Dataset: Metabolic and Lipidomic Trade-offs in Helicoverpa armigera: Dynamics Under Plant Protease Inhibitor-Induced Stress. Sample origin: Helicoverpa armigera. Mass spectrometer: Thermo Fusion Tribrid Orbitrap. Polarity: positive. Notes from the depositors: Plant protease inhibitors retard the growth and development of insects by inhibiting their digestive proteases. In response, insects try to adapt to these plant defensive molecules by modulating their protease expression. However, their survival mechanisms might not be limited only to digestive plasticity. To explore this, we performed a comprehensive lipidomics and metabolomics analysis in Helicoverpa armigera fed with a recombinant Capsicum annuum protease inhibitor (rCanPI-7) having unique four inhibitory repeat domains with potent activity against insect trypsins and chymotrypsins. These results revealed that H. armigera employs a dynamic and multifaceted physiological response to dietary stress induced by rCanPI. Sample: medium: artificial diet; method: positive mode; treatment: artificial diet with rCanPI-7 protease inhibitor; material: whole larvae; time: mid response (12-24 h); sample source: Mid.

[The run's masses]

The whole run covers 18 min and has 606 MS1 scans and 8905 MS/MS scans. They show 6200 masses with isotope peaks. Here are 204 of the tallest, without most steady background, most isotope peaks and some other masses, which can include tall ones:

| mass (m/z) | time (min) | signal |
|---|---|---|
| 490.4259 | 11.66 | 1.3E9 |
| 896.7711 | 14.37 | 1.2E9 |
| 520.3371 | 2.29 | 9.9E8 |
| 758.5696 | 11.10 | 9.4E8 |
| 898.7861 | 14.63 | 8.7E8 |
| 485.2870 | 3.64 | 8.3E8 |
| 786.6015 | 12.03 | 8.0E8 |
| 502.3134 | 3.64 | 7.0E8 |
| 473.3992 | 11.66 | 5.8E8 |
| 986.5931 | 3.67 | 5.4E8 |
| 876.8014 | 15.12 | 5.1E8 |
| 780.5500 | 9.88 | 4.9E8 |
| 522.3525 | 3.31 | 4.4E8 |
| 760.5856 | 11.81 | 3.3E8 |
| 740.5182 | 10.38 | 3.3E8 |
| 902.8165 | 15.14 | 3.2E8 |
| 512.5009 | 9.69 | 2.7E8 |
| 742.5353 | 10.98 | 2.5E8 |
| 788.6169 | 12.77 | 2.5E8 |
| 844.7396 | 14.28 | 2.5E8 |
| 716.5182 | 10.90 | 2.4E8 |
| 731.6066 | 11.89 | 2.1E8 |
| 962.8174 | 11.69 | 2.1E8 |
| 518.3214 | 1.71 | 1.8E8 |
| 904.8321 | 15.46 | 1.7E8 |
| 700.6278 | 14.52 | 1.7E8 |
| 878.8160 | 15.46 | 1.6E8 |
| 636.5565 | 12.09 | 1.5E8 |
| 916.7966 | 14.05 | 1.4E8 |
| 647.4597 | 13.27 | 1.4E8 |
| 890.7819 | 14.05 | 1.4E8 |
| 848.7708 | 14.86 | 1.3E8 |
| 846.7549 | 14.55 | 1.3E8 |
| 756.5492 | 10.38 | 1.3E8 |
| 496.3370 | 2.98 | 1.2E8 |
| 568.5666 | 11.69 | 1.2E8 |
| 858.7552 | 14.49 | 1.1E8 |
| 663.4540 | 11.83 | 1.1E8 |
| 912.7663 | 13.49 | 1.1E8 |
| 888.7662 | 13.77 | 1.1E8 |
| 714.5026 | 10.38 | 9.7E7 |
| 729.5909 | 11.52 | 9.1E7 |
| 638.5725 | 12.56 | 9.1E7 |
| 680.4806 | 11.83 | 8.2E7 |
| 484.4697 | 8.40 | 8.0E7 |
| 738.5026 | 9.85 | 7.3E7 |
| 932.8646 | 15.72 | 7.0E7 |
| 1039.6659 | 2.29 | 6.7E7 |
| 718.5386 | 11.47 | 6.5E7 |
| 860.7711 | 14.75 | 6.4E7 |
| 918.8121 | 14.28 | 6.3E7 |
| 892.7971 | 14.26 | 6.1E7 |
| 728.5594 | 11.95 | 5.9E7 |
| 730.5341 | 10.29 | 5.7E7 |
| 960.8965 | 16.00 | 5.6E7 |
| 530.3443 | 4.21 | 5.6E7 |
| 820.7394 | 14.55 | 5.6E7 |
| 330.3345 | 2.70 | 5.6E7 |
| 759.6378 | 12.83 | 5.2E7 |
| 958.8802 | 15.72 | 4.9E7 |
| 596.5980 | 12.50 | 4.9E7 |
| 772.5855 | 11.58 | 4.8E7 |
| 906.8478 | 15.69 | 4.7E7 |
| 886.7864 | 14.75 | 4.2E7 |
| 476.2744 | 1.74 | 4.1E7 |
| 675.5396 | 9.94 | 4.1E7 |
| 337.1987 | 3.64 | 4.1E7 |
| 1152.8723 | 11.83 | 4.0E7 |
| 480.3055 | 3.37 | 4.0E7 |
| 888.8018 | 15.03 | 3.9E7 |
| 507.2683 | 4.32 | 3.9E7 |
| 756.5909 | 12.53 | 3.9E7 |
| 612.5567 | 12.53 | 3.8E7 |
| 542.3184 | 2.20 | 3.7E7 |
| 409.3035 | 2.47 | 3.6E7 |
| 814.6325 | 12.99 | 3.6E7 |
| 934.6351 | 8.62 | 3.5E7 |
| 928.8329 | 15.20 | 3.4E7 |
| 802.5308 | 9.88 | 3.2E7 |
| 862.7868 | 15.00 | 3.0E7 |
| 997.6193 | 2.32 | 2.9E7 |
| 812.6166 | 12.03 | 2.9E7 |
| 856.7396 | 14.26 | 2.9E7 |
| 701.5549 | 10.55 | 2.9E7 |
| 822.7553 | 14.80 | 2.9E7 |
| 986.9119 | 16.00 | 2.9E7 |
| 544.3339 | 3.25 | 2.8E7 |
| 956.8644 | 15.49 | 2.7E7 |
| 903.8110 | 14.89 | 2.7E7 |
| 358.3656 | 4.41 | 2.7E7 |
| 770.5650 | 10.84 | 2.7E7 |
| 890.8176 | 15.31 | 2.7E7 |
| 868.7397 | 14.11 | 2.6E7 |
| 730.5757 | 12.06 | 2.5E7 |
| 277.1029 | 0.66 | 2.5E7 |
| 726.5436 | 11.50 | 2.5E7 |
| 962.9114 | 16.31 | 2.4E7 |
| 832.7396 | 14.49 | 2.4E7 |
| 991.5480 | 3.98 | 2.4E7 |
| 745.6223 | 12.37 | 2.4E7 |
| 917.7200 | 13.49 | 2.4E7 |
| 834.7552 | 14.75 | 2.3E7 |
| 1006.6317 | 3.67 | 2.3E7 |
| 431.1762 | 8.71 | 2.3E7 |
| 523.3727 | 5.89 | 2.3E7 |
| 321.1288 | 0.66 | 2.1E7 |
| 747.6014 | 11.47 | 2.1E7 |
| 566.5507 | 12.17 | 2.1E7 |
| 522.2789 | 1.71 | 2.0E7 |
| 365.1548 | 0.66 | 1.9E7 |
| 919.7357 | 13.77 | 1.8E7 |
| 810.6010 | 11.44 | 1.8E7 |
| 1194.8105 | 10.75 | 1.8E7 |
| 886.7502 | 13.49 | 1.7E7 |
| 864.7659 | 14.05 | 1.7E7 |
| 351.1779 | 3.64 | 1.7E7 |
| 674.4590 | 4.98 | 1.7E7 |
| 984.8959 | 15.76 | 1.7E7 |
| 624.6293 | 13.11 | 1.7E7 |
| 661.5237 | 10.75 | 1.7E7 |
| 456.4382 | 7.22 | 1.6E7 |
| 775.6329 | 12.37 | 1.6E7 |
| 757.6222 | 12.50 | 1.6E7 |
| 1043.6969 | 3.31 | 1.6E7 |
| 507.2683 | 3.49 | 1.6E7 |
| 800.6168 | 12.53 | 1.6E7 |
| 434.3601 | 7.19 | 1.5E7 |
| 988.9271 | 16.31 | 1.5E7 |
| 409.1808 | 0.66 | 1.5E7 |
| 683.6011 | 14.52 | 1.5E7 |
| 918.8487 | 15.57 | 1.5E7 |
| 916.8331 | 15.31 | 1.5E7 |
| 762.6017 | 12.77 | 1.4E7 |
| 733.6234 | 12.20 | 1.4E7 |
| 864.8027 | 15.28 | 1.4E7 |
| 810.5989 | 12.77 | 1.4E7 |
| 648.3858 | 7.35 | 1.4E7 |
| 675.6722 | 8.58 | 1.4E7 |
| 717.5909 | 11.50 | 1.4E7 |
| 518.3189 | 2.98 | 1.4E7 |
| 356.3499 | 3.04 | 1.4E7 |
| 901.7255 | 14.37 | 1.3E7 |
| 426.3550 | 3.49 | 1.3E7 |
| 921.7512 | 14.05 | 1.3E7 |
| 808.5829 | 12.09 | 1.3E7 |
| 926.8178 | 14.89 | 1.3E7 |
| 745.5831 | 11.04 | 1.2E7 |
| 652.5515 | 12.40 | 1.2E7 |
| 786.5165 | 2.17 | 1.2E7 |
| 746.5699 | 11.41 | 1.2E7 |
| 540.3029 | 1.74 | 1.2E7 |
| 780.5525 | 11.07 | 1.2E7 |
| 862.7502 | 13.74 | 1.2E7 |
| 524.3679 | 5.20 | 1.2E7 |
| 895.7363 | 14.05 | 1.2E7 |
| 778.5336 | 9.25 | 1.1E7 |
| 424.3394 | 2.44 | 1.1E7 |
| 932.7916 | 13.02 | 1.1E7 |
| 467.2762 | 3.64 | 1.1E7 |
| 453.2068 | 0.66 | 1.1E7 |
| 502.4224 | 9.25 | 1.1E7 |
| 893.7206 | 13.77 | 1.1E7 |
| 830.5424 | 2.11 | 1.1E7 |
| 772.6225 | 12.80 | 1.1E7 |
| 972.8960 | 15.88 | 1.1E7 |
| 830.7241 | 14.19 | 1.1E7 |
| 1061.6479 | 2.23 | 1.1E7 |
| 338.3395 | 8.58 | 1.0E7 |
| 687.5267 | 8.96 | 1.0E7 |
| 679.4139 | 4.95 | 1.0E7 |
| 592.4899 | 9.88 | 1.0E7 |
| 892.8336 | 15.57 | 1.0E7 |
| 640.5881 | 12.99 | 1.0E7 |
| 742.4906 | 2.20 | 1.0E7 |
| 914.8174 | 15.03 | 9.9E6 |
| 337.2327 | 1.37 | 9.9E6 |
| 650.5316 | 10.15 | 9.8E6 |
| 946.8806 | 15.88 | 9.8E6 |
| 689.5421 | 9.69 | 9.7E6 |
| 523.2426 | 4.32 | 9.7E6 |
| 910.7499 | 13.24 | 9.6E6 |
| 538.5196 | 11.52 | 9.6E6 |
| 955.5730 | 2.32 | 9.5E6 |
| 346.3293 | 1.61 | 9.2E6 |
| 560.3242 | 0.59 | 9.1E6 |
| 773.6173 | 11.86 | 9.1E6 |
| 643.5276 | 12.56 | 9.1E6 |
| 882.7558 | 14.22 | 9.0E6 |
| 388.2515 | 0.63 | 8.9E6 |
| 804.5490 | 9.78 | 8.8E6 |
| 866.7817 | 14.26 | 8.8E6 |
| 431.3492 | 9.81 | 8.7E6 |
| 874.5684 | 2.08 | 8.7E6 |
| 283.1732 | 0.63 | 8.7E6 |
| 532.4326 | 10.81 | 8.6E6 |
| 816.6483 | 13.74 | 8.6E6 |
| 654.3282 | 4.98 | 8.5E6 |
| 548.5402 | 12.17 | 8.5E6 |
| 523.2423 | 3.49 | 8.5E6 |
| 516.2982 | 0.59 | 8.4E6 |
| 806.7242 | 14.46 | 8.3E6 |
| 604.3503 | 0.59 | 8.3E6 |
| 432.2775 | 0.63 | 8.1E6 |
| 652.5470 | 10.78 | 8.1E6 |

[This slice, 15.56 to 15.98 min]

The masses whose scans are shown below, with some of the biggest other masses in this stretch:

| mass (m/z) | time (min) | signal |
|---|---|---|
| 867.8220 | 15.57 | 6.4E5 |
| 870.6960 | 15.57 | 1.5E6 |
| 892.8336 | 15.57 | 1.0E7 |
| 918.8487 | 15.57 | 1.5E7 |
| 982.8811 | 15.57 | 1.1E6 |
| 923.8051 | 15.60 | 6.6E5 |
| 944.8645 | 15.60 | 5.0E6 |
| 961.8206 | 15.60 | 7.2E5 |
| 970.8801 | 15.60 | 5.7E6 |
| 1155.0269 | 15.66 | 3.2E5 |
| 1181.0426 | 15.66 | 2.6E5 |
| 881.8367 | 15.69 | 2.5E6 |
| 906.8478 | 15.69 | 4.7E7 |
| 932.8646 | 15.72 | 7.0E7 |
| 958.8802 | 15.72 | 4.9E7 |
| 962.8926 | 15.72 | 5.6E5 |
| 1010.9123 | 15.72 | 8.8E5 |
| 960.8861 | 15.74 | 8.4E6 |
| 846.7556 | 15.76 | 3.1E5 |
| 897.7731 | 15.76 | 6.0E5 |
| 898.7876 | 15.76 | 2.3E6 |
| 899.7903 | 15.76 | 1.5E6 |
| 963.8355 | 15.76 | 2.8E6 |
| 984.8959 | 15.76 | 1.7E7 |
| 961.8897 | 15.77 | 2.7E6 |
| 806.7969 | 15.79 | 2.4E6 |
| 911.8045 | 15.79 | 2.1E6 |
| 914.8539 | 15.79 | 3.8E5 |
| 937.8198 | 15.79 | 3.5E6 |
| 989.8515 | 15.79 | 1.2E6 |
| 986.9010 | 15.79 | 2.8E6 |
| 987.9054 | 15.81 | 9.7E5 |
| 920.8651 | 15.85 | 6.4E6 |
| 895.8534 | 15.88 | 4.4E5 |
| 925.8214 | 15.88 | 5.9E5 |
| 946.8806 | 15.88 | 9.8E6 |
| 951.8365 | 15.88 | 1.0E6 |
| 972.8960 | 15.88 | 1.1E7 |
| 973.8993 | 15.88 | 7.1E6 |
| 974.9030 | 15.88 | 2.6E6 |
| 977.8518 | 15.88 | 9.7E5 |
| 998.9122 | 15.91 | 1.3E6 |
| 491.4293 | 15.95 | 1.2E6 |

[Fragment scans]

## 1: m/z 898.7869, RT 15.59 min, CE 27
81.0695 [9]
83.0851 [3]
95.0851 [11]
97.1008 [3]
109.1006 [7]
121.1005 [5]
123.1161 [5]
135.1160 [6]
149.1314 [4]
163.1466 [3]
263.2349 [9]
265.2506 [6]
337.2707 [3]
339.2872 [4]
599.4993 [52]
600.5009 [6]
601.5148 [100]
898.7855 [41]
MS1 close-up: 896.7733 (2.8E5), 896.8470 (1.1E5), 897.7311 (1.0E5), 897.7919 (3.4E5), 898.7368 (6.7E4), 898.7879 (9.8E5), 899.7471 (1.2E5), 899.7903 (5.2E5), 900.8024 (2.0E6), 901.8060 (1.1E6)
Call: Ion C57H104NO6+, likely [M+NH4]+ of C57H100O6; structure open. (p = 0.99). Likely class: Glycerolipids.
Assigned peaks: m/z 81.0695 C6H9+ | m/z 95.0851 C7H11+ | m/z 109.1006 C8H13+ | m/z 121.1005 C9H13+ | m/z 123.1161 C9H15+ | m/z 135.1160 C10H15+ | m/z 263.2349 C18H31O+ | m/z 265.2506 C18H33O+ | m/z 599.4993 C39H67O4+ | m/z 601.5148 C39H69O4+ | m/z 898.7855 C57H104NO6+ precursor

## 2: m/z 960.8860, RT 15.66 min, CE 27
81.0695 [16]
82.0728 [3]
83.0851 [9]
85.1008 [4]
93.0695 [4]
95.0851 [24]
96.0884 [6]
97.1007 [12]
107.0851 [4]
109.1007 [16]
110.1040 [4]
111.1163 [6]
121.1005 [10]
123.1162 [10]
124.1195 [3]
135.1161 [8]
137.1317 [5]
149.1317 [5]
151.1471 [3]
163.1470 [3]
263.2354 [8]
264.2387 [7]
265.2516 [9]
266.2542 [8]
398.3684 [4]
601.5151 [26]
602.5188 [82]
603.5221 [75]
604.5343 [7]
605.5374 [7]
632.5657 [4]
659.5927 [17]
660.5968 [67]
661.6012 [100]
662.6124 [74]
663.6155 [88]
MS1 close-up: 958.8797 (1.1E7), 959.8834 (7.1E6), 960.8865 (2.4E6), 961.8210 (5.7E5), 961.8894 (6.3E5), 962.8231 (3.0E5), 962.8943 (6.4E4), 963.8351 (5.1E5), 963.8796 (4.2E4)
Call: Tentative composition C61H116NO6+. (p = 0.85) Likely class: Glycerolipids. The selected precursor is its M+2 isotope peak.

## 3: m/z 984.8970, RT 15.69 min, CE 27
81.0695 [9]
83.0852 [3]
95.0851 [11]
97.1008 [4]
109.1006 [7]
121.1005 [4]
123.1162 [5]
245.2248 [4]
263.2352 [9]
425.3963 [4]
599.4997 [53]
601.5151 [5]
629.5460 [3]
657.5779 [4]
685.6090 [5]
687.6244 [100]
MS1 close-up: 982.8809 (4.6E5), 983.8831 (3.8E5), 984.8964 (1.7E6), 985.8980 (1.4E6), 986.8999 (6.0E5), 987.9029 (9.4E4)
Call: triacylglycerol; TG 60:4; C63H114O6; [M+NH4]+.
Assigned peaks: m/z 81.0695 C6H9+ | m/z 95.0851 C7H11+ | m/z 109.1006 C8H13+ | m/z 123.1162 C9H15+ | m/z 263.2352 C18H31O+ | m/z 599.4997 C39H67O4+ | m/z 601.5151 C39H69O4+ | m/z 685.6090 C45H81O4+ | m/z 687.6244 C45H83O4+

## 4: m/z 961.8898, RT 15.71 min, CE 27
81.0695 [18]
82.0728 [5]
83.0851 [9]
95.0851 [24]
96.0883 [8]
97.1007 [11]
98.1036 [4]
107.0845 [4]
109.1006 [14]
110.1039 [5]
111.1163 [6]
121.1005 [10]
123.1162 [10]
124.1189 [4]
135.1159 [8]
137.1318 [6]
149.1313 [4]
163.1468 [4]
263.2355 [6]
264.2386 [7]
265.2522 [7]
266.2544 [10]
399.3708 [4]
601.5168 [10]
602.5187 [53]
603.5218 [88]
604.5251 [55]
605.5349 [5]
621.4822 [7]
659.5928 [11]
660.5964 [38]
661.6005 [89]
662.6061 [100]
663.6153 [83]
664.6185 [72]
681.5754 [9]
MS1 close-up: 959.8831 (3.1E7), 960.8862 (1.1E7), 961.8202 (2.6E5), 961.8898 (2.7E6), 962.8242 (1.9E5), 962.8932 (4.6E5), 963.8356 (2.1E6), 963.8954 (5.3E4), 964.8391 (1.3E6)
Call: The ion is C60H117N2O6+. This ion alone may not settle the call. (p = 0.97).
Assigned peaks: m/z 81.0695 C6H9+ | m/z 83.0851 C6H11+ | m/z 95.0851 C7H11+ | m/z 97.1007 C7H13+ | m/z 109.1006 C8H13+ | m/z 111.1163 C8H15+ | m/z 121.1005 C9H13+ | m/z 123.1162 C9H15+ | m/z 135.1159 C10H15+ | m/z 137.1318 C10H17+ | m/z 149.1313 C11H17+ | m/z 163.1468 C12H19+ | m/z 263.2355 C18H31O+ | m/z 265.2522 C18H33O+ | m/z 399.3708 C27H47N2+ | m/z 601.5168 C34H69N2O6+ | m/z 604.5251 C38H70NO4+ | m/z 661.6005 C38H81N2O6+ | m/z 662.6061 C42H80NO4+ | m/z 664.6185 C42H82NO4+ | m/z 681.5754 C40H77N2O6+

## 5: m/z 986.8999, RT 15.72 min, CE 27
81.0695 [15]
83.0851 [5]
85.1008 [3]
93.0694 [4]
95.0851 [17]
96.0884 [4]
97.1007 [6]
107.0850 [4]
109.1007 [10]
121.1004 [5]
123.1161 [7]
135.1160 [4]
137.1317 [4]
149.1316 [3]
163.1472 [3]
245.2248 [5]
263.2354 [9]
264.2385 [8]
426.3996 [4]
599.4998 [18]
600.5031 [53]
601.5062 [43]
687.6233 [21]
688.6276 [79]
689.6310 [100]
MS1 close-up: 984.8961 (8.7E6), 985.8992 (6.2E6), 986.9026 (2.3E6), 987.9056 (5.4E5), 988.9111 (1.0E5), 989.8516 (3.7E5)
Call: Tentative composition C63H118NO6+. The selected precursor is its M+2 isotope peak. (p = 0.69)

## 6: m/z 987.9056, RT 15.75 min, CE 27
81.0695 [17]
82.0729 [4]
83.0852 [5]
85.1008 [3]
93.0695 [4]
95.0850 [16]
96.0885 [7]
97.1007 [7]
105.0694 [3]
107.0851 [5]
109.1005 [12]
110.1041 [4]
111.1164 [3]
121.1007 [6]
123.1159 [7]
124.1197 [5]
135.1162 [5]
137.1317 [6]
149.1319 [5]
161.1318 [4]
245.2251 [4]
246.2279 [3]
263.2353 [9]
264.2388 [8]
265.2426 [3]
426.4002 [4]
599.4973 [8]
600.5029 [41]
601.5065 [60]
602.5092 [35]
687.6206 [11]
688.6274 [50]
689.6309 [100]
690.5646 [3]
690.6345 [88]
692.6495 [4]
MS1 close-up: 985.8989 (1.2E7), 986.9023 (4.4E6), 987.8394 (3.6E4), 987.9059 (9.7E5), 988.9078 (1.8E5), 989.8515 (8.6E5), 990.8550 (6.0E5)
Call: The ion is C62H119N2O6+. This ion alone may not settle the call. (p = 0.97).
Assigned peaks: m/z 81.0695 C6H9+ | m/z 83.0852 C6H11+ | m/z 93.0695 C7H9+ | m/z 95.0850 C7H11+ | m/z 97.1007 C7H13+ | m/z 107.0851 C8H11+ | m/z 109.1005 C8H13+ | m/z 121.1007 C9H13+ | m/z 123.1159 C9H15+ | m/z 135.1162 C10H15+ | m/z 137.1317 C10H17+ | m/z 149.1319 C11H17+ | m/z 245.2251 C18H29+ | m/z 263.2353 C18H31O+ | m/z 599.4973 C34H67N2O6+ | m/z 601.5065 C34H69N2O6+ | m/z 602.5092 C38H68NO4+ | m/z 689.6309 C40H85N2O6+ | m/z 690.6345 C44H84NO4+

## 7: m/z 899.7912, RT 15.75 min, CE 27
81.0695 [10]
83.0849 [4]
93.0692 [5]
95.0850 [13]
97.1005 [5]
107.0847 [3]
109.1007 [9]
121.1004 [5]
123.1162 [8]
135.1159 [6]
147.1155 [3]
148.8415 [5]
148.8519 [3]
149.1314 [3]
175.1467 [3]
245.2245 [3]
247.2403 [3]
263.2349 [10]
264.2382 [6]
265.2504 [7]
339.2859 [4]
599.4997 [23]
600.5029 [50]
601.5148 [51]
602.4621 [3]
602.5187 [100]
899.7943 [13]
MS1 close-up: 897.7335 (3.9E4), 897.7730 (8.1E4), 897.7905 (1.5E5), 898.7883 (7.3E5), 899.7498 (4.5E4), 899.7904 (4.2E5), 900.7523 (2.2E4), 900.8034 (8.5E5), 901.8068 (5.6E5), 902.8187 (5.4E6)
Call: Tentative composition C57H104NO6+.

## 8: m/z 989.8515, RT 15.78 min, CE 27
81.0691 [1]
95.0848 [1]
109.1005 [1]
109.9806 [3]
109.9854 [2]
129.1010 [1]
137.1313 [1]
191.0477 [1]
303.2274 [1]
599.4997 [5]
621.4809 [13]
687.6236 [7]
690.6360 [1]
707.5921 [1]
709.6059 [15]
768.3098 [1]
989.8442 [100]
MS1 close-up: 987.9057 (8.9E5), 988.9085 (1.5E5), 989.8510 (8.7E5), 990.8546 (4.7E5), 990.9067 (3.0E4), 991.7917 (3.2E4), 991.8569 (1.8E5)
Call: Appears at about the same time as scan 3, and the two masses fit one molecule, C63H114O6, as [M+NH4]+ there and [M+Na]+ here. That would make the ion C63H114NaO6+.
Assigned peaks: m/z 81.0691 C6H9+ | m/z 95.0848 C7H11+ | m/z 109.1005 C8H13+ | m/z 303.2274 C18H32NaO2+ | m/z 621.4809 C39H66NaO4+ | m/z 989.8442 C63H114NaO6+ precursor

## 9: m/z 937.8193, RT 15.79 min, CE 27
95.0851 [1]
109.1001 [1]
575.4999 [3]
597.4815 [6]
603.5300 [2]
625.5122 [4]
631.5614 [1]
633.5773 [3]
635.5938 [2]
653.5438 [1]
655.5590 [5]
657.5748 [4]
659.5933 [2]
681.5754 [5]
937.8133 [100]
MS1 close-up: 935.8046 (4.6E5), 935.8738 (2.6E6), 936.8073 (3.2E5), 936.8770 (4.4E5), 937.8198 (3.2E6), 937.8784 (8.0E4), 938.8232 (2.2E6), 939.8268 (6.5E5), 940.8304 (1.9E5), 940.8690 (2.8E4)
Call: Ion C59H110NaO6+, likely [M+Na]+ of C59H110O6; structure open. (p = 0.98). Likely class: Glycerolipids.
Assigned peaks: m/z 95.0851 C7H11+ | m/z 109.1001 C8H13+ | m/z 597.4815 C37H66NaO4+ | m/z 625.5122 C39H70NaO4+ | m/z 653.5438 C41H74NaO4+ | m/z 681.5754 C43H78NaO4+ | m/z 937.8133 C59H110NaO6+ precursor

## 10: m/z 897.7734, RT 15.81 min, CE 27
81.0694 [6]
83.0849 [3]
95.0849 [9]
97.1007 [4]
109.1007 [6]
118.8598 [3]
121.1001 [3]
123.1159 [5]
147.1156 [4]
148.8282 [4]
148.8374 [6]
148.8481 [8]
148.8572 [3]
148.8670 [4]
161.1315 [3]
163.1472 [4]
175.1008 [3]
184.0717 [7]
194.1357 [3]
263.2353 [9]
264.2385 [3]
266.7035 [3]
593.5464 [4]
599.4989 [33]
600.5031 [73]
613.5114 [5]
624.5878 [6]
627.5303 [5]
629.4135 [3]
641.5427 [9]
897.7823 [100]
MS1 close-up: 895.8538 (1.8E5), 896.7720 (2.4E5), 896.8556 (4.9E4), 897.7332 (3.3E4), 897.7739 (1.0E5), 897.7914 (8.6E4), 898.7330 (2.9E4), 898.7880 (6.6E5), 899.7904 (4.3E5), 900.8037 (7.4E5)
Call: Tentative composition C57H102NO6+. The spectrum may be mixed.

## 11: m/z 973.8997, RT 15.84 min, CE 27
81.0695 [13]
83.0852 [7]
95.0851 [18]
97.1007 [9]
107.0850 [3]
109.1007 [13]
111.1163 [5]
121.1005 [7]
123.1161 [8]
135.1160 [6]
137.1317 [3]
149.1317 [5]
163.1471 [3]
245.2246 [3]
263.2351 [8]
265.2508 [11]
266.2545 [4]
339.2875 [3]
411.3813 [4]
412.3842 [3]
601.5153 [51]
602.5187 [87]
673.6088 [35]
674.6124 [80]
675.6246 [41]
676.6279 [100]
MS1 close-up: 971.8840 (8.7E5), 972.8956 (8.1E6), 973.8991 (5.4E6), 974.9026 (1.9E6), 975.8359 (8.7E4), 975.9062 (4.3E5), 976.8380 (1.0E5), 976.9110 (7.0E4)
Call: Tentative composition C62H118NO6+.

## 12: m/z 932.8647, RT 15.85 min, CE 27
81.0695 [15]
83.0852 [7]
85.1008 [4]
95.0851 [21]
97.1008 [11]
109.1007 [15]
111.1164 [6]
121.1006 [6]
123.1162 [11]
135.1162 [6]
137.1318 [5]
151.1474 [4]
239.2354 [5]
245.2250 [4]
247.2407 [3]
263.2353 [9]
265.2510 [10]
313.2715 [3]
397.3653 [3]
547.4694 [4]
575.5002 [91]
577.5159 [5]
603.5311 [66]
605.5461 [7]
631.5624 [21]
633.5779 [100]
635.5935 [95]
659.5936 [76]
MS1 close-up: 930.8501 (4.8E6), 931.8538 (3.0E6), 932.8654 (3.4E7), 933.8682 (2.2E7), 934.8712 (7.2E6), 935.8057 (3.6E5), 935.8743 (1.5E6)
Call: Comes out with scan 9, and together they fit one molecule, C59H110O6, as [M+Na]+ there and [M+NH4]+ here. triacylglycerol; TG 56:2; C59H110O6; [M+NH4]+.
Assigned peaks: m/z 81.0695 C6H9+ | m/z 83.0852 C6H11+ | m/z 85.1008 C6H13+ | m/z 95.0851 C7H11+ | m/z 97.1008 C7H13+ | m/z 109.1007 C8H13+ | m/z 111.1164 C8H15+ | m/z 121.1006 C9H13+ | m/z 123.1162 C9H15+ | m/z 135.1162 C10H15+ | m/z 137.1318 C10H17+ | m/z 239.2354 C16H31O+ | m/z 263.2353 C18H31O+ | m/z 265.2510 C18H33O+ | m/z 575.5002 C37H67O4+ | m/z 577.5159 C37H69O4+ | m/z 603.5311 C39H71O4+ | m/z 605.5461 C39H73O4+ | m/z 631.5624 C41H75O4+ | m/z 633.5779 C41H77O4+ | m/z 635.5935 C41H79O4+ | m/z 659.5936 C43H79O4+

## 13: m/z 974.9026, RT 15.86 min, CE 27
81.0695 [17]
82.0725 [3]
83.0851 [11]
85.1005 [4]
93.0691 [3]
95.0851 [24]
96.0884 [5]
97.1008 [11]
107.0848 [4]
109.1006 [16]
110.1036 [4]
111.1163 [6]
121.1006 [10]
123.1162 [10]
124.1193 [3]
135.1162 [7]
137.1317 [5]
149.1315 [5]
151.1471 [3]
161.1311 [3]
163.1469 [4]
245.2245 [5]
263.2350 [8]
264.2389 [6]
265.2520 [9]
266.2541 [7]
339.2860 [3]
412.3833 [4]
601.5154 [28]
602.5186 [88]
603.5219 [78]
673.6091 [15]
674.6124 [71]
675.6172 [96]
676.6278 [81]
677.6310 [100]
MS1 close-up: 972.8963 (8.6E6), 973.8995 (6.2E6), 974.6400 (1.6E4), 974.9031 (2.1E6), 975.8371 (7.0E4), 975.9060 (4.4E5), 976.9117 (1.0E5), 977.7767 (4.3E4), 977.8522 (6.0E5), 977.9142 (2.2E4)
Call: Tentative composition C62H118NO6+. The selected precursor is its M+2 isotope peak. (p = 0.82)

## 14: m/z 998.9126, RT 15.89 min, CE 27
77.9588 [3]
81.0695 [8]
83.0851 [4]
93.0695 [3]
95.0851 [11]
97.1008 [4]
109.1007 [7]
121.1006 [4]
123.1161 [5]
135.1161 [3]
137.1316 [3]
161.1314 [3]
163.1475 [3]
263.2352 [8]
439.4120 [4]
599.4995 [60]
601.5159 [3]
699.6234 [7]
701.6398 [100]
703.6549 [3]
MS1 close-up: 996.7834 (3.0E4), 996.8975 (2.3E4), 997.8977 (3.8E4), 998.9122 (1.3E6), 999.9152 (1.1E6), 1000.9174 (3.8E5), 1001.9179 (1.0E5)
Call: Level 3: TG 61:4 | C64H116O6 | [M+NH4]+.
Assigned peaks: m/z 81.0695 C6H9+ | m/z 95.0851 C7H11+ | m/z 97.1008 C7H13+ | m/z 109.1007 C8H13+ | m/z 123.1161 C9H15+ | m/z 263.2352 C18H31O+ | m/z 439.4120 C28H55O3+ | m/z 599.4995 C39H67O4+ | m/z 699.6234 C46H83O4+ | m/z 701.6398 C46H85O4+

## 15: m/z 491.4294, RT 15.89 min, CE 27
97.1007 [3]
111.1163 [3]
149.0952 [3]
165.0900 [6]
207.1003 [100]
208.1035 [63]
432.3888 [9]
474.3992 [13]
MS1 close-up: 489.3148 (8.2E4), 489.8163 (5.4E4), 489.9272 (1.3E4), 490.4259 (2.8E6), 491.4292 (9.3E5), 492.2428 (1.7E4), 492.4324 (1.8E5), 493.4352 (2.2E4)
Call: Tentatively alpha-TOCHOPHERYL ACETATE, CC(=O)Oc1c(C)c(C)c2c(c1C)CCC(C)(CCCC(C)CCCC(C)CCCC(C)C)O2 or a related isomer (C31H52O3, [M+NH4]+). (p = 0.58) Likely class: Prenol lipids. The selected precursor is its M+1 isotope peak.

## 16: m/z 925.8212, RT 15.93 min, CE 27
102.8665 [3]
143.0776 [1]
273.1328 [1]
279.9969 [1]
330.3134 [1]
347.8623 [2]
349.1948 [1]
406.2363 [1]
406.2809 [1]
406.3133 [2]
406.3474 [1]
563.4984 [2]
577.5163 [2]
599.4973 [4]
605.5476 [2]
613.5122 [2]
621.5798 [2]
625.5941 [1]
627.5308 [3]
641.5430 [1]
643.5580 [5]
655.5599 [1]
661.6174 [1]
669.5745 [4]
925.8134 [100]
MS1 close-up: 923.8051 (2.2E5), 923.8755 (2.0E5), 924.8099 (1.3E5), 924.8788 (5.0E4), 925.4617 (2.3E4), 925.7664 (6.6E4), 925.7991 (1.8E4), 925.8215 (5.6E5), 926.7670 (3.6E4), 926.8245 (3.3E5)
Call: Tentative composition C58H110NaO6+.
Assigned peaks: m/z 273.1328 C13H21O6+ | m/z 599.4973 C37H68NaO4+ | m/z 613.5122 C38H70NaO4+ | m/z 625.5941 C43H77O2+ | m/z 627.5308 C39H72NaO4+ | m/z 641.5430 C40H74NaO4+ | m/z 655.5599 C41H76NaO4+ | m/z 661.6174 C45H82NaO+ | m/z 669.5745 C42H78NaO4+ | m/z 925.8134 C58H110NaO6+ precursor

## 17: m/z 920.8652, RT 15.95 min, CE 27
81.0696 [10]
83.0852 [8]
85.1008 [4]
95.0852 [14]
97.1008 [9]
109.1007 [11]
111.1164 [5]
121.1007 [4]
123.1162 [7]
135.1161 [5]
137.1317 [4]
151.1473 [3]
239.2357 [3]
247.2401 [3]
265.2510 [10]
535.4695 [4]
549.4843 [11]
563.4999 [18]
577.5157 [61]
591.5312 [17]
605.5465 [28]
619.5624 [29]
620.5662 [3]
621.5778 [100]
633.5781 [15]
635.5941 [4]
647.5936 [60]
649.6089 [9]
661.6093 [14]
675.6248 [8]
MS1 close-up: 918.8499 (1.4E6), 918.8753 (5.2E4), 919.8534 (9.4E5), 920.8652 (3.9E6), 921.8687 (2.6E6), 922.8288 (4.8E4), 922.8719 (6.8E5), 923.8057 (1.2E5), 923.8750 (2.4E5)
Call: triacylglycerol; TG 55:1; C58H110O6; [M+NH4]+.
Assigned peaks: m/z 81.0696 C6H9+ | m/z 83.0852 C6H11+ | m/z 85.1008 C6H13+ | m/z 95.0852 C7H11+ | m/z 97.1008 C7H13+ | m/z 109.1007 C8H13+ | m/z 111.1164 C8H15+ | m/z 121.1007 C9H13+ | m/z 123.1162 C9H15+ | m/z 135.1161 C10H15+ | m/z 137.1317 C10H17+ | m/z 265.2510 C18H33O+ | m/z 549.4843 C35H65O4+ | m/z 563.4999 C36H67O4+ | m/z 577.5157 C37H69O4+ | m/z 591.5312 C38H71O4+ | m/z 605.5465 C39H73O4+ | m/z 619.5624 C40H75O4+ | m/z 621.5778 C40H77O4+ | m/z 633.5781 C41H77O4+ | m/z 635.5941 C41H79O4+ | m/z 647.5936 C42H79O4+ | m/z 649.6089 C42H81O4+ | m/z 661.6093 C43H81O4+ | m/z 675.6248 C44H83O4+

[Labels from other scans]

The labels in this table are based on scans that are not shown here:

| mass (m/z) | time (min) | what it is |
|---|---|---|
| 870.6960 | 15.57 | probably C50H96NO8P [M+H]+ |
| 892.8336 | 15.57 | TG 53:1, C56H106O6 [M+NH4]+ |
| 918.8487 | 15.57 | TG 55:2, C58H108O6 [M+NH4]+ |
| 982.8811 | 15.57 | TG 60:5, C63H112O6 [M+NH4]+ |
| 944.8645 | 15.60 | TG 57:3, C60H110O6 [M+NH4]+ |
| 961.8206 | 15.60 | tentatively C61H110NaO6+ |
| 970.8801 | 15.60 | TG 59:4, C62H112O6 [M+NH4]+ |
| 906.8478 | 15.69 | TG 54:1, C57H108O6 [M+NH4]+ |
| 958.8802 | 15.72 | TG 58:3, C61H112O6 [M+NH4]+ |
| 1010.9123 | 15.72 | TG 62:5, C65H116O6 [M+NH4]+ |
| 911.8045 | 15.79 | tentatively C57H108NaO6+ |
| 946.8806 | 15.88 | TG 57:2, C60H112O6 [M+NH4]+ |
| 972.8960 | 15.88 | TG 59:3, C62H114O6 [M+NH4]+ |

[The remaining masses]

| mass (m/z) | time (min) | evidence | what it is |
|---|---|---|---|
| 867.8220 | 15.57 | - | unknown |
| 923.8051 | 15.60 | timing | probably [M+Na]+ of the molecule that gives 918.8487 (TG 55:2) |
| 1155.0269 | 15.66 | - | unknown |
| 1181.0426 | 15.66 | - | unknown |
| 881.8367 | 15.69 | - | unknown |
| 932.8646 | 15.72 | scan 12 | TG 56:2, C59H110O6 [M+NH4]+ |
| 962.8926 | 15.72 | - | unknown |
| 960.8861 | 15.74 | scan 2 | perhaps an isotope peak of C61H116NO6+ |
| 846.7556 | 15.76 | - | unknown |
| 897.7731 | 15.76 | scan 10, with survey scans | probably an isotope peak of 896.7725 |
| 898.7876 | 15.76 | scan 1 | probably C57H100O6 [M+NH4]+ |
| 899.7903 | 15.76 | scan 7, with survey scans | probably an isotope peak of 898.7876 |
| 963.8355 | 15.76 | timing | probably [M+Na]+ of the molecule that gives 958.8802 (TG 58:3) |
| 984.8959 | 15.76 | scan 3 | TG 60:4, C63H114O6 [M+NH4]+ |
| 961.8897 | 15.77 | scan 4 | probably C60H117N2O6+ |
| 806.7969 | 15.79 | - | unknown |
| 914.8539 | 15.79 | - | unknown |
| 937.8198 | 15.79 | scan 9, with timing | probably [M+Na]+ of the molecule that gives 932.8646 (TG 56:2) |
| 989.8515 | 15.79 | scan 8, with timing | probably [M+Na]+ of the molecule that gives 984.8959 (TG 60:4) |
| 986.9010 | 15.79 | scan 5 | perhaps an isotope peak of C63H118NO6+ |
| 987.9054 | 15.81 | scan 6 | probably C62H119N2O6+ |
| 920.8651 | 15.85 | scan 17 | TG 55:1, C58H110O6 [M+NH4]+ |
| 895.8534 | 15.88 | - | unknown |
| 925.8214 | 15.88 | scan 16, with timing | probably [M+Na]+ of the molecule that gives 920.8651 (TG 55:1) |
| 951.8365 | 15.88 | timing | probably [M+Na]+ of the molecule that gives 946.8806 (TG 57:2) |
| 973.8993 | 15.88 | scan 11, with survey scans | probably an isotope peak of 972.8960 |
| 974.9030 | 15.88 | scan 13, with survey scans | probably an isotope peak of 972.8960 |
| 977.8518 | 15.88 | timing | probably [M+Na]+ of the molecule that gives 972.8960 (TG 59:3) |
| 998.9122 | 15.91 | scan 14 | TG 61:4, C64H116O6 [M+NH4]+ |
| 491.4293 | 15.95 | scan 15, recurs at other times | perhaps an isotope peak of C31H56NO3+ (perhaps background, or a peak's tail) |

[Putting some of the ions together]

- At 15.57 min, 2 masses probably come from one molecule, TG 55:2 (C58H108O6): 918.8487 [M+NH4]+ and 923.8051 [M+Na]+.
- At 15.72 min, 2 masses probably come from one molecule, TG 56:2 (C59H110O6): 932.8646 [M+NH4]+ and 937.8198 [M+Na]+.
- At 15.72 min, 2 masses probably come from one molecule, TG 58:3 (C61H112O6): 958.8802 [M+NH4]+ and 963.8355 [M+Na]+.
- At 15.76 min, 2 masses probably come from one molecule, TG 60:4 (C63H114O6): 984.8959 [M+NH4]+ and 989.8515 [M+Na]+.
- At 15.85 min, 2 masses probably come from one molecule, TG 55:1 (C58H110O6): 920.8651 [M+NH4]+ and 925.8214 [M+Na]+.
- At 15.88 min, 2 masses probably come from one molecule, TG 59:3 (C62H114O6): 972.8960 [M+NH4]+ and 977.8518 [M+Na]+.
- At 15.88 min, 2 masses probably come from one molecule, TG 57:2 (C60H112O6): 946.8806 [M+NH4]+ and 951.8365 [M+Na]+.